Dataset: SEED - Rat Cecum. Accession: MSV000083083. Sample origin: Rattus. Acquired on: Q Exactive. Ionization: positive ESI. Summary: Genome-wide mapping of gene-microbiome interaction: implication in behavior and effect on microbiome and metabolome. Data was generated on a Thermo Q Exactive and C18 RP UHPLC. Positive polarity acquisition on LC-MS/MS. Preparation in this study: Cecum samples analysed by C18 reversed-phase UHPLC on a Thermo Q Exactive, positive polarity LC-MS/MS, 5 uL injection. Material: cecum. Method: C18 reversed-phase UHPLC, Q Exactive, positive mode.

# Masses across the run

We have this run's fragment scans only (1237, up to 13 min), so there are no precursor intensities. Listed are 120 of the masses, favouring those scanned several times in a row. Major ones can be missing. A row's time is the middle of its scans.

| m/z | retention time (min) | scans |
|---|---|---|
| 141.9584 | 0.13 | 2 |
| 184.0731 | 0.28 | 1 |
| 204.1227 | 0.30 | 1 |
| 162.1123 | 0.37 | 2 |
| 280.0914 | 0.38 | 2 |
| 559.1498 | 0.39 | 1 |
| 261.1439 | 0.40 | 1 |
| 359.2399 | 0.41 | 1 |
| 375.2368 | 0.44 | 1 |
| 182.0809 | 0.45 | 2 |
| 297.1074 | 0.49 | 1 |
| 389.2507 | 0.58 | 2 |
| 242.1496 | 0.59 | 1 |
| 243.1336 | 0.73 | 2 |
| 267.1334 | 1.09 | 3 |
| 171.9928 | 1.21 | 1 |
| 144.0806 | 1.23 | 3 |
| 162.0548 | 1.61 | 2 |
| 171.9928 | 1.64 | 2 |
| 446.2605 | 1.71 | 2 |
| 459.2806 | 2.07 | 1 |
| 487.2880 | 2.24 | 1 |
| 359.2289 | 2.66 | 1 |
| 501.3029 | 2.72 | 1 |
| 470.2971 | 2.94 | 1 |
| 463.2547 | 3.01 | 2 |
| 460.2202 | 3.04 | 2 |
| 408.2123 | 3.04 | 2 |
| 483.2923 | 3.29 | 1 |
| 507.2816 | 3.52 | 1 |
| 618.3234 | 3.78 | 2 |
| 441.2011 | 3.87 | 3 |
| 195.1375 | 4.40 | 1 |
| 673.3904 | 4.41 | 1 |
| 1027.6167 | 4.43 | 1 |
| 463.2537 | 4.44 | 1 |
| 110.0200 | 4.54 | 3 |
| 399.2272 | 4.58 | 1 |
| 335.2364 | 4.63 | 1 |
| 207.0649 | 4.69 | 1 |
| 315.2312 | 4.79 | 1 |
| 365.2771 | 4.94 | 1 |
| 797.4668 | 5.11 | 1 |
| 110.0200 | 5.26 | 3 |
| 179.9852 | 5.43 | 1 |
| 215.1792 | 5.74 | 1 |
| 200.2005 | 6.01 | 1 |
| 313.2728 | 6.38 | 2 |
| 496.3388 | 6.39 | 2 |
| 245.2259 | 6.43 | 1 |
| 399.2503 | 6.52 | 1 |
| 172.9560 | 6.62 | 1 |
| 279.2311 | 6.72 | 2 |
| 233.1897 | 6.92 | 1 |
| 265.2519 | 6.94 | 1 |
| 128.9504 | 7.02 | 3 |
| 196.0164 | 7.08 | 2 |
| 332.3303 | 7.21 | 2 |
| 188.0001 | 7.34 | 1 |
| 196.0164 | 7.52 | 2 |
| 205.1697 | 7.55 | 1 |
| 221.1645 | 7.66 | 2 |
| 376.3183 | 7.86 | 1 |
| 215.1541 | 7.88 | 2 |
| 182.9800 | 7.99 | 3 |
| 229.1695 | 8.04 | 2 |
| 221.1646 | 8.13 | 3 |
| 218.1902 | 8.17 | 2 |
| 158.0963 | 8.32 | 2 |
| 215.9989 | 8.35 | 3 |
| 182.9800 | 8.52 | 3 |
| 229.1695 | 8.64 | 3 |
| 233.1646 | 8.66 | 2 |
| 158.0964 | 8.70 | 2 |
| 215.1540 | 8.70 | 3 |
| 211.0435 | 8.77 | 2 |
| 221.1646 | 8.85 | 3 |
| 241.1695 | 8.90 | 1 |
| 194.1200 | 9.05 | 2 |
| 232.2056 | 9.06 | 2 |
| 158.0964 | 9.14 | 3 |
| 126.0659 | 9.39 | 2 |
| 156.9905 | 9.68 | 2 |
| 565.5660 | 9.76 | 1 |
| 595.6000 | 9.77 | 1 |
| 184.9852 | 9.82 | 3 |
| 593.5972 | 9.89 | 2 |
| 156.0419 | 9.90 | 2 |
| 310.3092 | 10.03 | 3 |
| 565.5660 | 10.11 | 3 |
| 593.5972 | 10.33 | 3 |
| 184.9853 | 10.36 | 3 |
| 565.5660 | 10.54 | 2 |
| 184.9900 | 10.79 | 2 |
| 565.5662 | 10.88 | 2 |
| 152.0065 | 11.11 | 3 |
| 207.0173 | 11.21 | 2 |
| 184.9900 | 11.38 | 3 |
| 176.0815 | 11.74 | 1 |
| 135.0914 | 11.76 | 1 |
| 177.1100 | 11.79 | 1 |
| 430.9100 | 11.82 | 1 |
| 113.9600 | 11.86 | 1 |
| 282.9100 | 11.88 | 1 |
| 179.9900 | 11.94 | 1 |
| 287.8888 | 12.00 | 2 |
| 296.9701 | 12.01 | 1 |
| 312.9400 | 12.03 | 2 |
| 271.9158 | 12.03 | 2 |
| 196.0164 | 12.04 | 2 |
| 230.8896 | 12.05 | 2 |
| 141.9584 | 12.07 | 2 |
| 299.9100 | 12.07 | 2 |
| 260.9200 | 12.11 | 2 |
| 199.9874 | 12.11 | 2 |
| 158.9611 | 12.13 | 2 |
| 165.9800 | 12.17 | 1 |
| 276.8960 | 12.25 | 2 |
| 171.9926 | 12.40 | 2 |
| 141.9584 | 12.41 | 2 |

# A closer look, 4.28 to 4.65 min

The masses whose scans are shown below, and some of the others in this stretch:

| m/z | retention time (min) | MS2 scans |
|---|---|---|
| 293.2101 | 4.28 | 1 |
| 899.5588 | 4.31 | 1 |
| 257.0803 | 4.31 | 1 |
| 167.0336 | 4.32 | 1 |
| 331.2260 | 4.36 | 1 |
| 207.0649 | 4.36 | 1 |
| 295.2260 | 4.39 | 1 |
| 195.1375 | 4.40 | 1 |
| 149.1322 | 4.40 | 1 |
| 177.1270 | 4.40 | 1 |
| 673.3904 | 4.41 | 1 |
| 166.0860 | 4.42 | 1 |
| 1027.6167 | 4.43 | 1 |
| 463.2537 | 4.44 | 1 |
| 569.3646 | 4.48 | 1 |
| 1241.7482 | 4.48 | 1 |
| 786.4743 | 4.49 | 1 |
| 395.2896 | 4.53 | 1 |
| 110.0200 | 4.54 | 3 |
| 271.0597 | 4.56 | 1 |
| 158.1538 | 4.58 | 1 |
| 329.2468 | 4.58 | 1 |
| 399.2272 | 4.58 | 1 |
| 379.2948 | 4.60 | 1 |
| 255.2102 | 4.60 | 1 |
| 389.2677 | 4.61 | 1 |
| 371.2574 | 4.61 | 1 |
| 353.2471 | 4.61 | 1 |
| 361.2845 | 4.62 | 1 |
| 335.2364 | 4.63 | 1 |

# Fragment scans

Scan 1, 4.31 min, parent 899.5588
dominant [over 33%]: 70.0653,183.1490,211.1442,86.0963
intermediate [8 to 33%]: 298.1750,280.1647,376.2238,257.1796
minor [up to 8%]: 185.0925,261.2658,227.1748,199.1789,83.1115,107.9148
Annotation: Ion formula probably C46H75N8O10+. Confidence 0.83.
Peak formulas, by exact mass: 298.1750 C14H24N3O4+ | 280.1647 C14H22N3O3+ | 227.1748 C12H23N2O2+ | 211.1442 C11H19N2O2+ | 185.0925 C8H13N2O3+ | 183.1490 C10H19N2O+ | 86.0963 C5H12N+ | 70.0653 C4H8N+

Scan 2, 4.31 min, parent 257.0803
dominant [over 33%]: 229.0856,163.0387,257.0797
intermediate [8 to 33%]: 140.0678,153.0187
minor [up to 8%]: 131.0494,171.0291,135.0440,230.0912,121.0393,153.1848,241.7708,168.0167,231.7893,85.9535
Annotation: Likely formula C15H12O4 ([M+H]+, ion C15H13O4+). Confidence 0.70.
Peak formulas, by exact mass: 257.0797 precursor | 229.0856 C14H13O3+ (CO lost) | 163.0387 C9H7O3+ (C6H6O lost) | 153.0187 C7H5O4+ | 135.0440 C8H7O2+ | 131.0494 C9H7O+

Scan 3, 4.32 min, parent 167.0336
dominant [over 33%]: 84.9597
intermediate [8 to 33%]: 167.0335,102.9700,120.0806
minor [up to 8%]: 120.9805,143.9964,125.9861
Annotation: Reads as inorganic or metal-containing ion. Confidence 0.80.

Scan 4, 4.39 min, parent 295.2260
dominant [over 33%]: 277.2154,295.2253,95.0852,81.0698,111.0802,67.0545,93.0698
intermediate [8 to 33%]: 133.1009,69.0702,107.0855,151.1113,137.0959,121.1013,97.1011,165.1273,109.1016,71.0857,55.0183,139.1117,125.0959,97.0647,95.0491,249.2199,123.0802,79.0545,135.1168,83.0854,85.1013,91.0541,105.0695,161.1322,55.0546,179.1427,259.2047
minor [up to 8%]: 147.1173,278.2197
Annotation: The ion is C18H31O3+. Confidence 1.00.
Peak formulas, by exact mass: 295.2253 precursor | 277.2154 C18H29O2+ (H2O lost) | 259.2047 C18H27O+ (2 H2O lost) | 249.2199 C17H29O+ (CH2O2 lost) | 179.1427 C12H19O+ | 165.1273 C11H17O+ | 161.1322 C12H17+ | 151.1113 C10H15O+ | 147.1173 C11H15+ | 139.1117 C9H15O+ | 137.0959 C9H13O+ | 135.1168 C10H15+ | 133.1009 C10H13+ | 125.0959 C8H13O+ | 123.0802 C8H11O+ | 121.1013 C9H13+ | 111.0802 C7H11O+ | 109.1016 C8H13+ | 107.0855 C8H11+ | 105.0695 C8H9+ | 97.1011 C7H13+ | 97.0647 C6H9O+ | 95.0852 C7H11+ | 95.0491 C6H7O+ | 93.0698 C7H9+ | 91.0541 C7H7+ | 85.1013 C6H13+ | 83.0854 C6H11+ | 81.0698 C6H9+ | 79.0545 C6H7+ | 71.0857 C5H11+ | 69.0702 C5H9+ | 67.0545 C5H7+ | 55.0546 C4H7+ | 55.0183 C3H3O+

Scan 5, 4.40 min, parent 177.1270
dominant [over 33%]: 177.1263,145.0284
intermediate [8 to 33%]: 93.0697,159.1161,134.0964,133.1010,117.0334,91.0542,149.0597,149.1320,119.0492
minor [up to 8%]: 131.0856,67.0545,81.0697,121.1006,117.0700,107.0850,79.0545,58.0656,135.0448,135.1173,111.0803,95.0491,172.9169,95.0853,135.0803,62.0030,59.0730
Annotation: The ion is C12H17O+. Confidence 1.00.
Peak formulas, by exact mass: 177.1263 precursor | 159.1161 C12H15+ (H2O lost) | 149.1320 C11H17+ (CO lost) | 135.1173 C10H15+ (C2H2O lost) | 135.0803 C9H11O+ (C3H6 lost) | 133.1010 C10H13+ (C2H4O lost) | 131.0856 C10H11+ (C2H6O lost) | 121.1006 C9H13+ (C3H4O lost) | 119.0492 C8H7O+ (C4H10 lost) | 117.0700 C9H9+ (C3H8O lost) | 111.0803 C7H11O+ (C5H6 lost) | 107.0850 C8H11+ (C4H6O lost) | 95.0853 C7H11+ (C5H6O lost) | 95.0491 C6H7O+ (C6H10 lost) | 93.0697 C7H9+ (C5H8O lost) | 91.0542 C7H7+ (C5H10O lost) | 81.0697 C6H9+ (C6H8O lost) | 79.0545 C6H7+ (C6H10O lost) | 67.0545 C5H7+

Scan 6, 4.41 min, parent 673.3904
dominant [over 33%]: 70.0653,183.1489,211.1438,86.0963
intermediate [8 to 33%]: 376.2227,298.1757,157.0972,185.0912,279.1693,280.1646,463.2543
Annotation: Likely formula C34H52N6O8 ([M+H]+, ion C34H53N6O8+). Confidence 0.98.
Peak formulas, by exact mass: 463.2543 C23H35N4O6+ | 376.2227 C20H30N3O4+ | 298.1757 C14H24N3O4+ | 280.1646 C14H22N3O3+ | 279.1693 C15H23N2O3+ | 211.1438 C11H19N2O2+ | 185.0912 C8H13N2O3+ | 183.1489 C10H19N2O+ | 157.0972 C7H13N2O2+ | 86.0963 C5H12N+ | 70.0653 C4H8N+

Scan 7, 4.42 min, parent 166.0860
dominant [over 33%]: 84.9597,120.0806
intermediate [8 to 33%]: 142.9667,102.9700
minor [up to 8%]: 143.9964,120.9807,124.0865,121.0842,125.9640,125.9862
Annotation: The ion is C9H12NO2+. Some main peaks are unassigned, so the spectrum may be mixed.

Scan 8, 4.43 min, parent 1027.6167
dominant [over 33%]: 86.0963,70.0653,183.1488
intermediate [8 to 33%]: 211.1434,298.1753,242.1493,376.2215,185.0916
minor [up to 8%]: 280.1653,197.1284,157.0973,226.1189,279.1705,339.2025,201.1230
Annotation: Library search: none. Formula: undetermined. Small ions: 86.0963 C5H12N+, 70.0653 C4H8N+. Possible markers: 86.0963 (leucine or isoleucine immonium), 70.0653 (proline immonium).

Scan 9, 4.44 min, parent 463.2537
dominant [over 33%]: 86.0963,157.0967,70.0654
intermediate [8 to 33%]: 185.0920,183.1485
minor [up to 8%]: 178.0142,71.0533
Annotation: The ion is C23H35N4O6+. Confidence 1.00. Likely class: Polypeptides.
Peak formulas, by exact mass: 185.0920 C8H13N2O3+ | 183.1485 C10H19N2O+ | 157.0967 C7H13N2O2+ | 86.0963 C5H12N+ | 70.0654 C4H8N+

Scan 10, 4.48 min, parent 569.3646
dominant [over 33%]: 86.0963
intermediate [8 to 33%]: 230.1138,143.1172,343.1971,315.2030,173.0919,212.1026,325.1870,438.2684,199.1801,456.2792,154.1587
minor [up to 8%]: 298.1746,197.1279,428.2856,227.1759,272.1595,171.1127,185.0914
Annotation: Likely formula C27H48N6O7 ([M+H]+, ion C27H49N6O7+). Confidence 0.84. Likely class: Carboxylic acids and derivatives.
Peak formulas, by exact mass: 456.2792 C21H38N5O6+ | 428.2856 C20H38N5O5+ | 343.1971 C15H27N4O5+ | 325.1870 C15H25N4O4+ | 315.2030 C14H27N4O4+ | 230.1138 C9H16N3O4+ | 227.1759 C12H23N2O2+ | 212.1026 C9H14N3O3+ | 199.1801 C11H23N2O+ | 197.1279 C10H17N2O2+ | 173.0919 C7H13N2O3+ | 154.1587 C10H20N+ | 143.1172 C7H15N2O+ | 86.0963 C5H12N+

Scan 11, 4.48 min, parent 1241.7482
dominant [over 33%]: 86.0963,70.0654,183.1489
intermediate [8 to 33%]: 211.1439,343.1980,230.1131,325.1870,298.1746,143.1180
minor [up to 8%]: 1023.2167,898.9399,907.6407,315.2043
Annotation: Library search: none. Formula: undetermined. Small ions: 143.1180 C7H15N2O+, 86.0963 C5H12N+, 70.0654 C4H8N+. Possible markers: 86.0963 (leucine or isoleucine immonium), 70.0654 (proline immonium).

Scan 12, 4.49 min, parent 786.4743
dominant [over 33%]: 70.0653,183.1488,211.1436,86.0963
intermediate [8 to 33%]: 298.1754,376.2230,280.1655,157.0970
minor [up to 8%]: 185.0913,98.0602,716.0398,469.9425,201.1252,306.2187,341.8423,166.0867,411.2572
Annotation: [M+H]+ of C40H63N7O9; a weak lead is CCC(C)C(NC(=O)C(N)CC(C)C)C(=O)NC(Cc1ccccc1)C(=O)NC(CO)C(=O)N1CCCC1C(=O)NC(C(=O)N1CCCC1C(=O)O)C(C)CC or something close to it. Confidence 0.52.
Peak formulas, by exact mass: 298.1754 C14H24N3O4+ | 280.1655 C14H22N3O3+ | 211.1436 C11H19N2O2+ | 185.0913 C8H13N2O3+ | 183.1488 C10H19N2O+ | 157.0970 C7H13N2O2+ | 98.0602 C5H8NO+ | 86.0963 C5H12N+ | 70.0653 C4H8N+

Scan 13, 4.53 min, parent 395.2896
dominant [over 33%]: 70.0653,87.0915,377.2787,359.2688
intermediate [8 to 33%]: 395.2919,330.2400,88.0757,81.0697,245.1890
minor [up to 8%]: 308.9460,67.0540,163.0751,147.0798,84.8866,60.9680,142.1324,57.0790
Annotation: Likely formula C22H38N2O4 ([M+H]+, ion C22H39N2O4+). Confidence 0.82.
Peak formulas, by exact mass: 395.2919 precursor | 377.2787 C22H37N2O3+ (H2O lost) | 359.2688 C22H35N2O2+ (2 H2O lost) | 245.1890 C17H25O+ | 163.0751 C10H11O2+ | 147.0798 C10H11O+ | 88.0757 C4H10NO+ | 87.0915 C4H11N2+ | 81.0697 C6H9+ | 70.0653 C4H8N+ | 67.0540 C5H7+

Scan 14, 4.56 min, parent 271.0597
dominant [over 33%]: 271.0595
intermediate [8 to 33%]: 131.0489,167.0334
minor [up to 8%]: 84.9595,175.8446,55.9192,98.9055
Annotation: The ion is C15H11O5+. Confidence 0.99.
Peak formulas, by exact mass: 271.0595 precursor | 167.0334 C8H7O4+ | 131.0489 C9H7O+

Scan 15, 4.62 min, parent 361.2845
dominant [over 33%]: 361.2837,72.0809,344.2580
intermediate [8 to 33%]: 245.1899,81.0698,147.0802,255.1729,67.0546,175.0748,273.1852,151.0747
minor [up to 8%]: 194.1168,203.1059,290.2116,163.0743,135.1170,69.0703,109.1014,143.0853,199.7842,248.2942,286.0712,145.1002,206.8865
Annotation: The ion is C22H37N2O2+. Confidence 0.99.
Peak formulas, by exact mass: 361.2837 precursor | 344.2580 C22H34NO2+ (NH3 lost) | 290.2116 C18H28NO2+ (C4H9N lost) | 273.1852 C18H25O2+ (C4H12N2 lost) | 245.1899 C17H25O+ | 203.1059 C13H15O2+ | 194.1168 C11H16NO2+ | 175.0748 C11H11O2+ | 163.0743 C10H11O2+ | 151.0747 C9H11O2+ | 147.0802 C10H11O+ | 145.1002 C11H13+ | 143.0853 C11H11+ | 135.1170 C10H15+ | 109.1014 C8H13+ | 81.0698 C6H9+ | 72.0809 C4H10N+ | 69.0703 C5H9+ | 67.0546 C5H7+

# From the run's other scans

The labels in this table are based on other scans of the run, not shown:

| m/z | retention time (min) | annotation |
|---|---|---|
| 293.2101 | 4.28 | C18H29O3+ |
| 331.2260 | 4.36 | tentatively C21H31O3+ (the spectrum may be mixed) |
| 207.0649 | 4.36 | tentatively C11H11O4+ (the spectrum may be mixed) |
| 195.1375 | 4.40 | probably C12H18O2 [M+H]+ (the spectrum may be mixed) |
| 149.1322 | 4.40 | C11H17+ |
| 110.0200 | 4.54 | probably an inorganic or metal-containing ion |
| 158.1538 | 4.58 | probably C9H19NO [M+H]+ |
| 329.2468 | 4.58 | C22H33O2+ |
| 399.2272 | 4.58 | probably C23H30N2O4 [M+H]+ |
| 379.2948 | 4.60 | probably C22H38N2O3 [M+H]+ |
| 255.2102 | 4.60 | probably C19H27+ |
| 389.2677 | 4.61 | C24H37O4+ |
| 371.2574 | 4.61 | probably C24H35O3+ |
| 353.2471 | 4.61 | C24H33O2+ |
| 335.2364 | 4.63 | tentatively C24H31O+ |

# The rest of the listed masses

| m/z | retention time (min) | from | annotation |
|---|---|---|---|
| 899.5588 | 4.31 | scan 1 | tentatively C46H75N8O10+ |
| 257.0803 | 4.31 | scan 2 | probably C15H12O4 [M+H]+ |
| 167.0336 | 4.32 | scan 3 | probably an inorganic or metal-containing ion |
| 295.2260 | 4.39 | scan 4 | C18H31O3+ |
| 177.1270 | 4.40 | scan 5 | C12H17O+ |
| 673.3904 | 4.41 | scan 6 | probably C34H52N6O8 [M+H]+ |
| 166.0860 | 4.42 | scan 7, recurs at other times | probably C9H12NO2+ (the spectrum may be mixed) (perhaps background, or a peak's tail) |
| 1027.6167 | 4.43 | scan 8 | no label |
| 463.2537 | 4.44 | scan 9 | C23H35N4O6+ |
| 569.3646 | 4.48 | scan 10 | probably C27H48N6O7 [M+H]+ |
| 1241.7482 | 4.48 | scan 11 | no label |
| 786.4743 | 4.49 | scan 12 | tentatively CCC(C)C(NC(=O)C(N)CC(C)C)C(=O)NC(Cc1ccccc1)C(=O)NC(CO)C(=O)N1CCCC1C(=O)NC(C(=O)N1CCCC1C(=O)O)C(C)CC or an isomer, C40H63N7O9 [M+H]+ |
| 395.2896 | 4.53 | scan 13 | probably C22H38N2O4 [M+H]+ |
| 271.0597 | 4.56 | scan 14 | C15H11O5+ |
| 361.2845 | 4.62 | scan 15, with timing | probably [M+H-H2O]+ of the molecule that gives 379.2948 (C22H38N2O3) |

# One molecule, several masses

- At 4.60 min, 2 masses probably come from one molecule, C22H38N2O3: 379.2948 [M+H]+ and 361.2845 [M+H-H2O]+.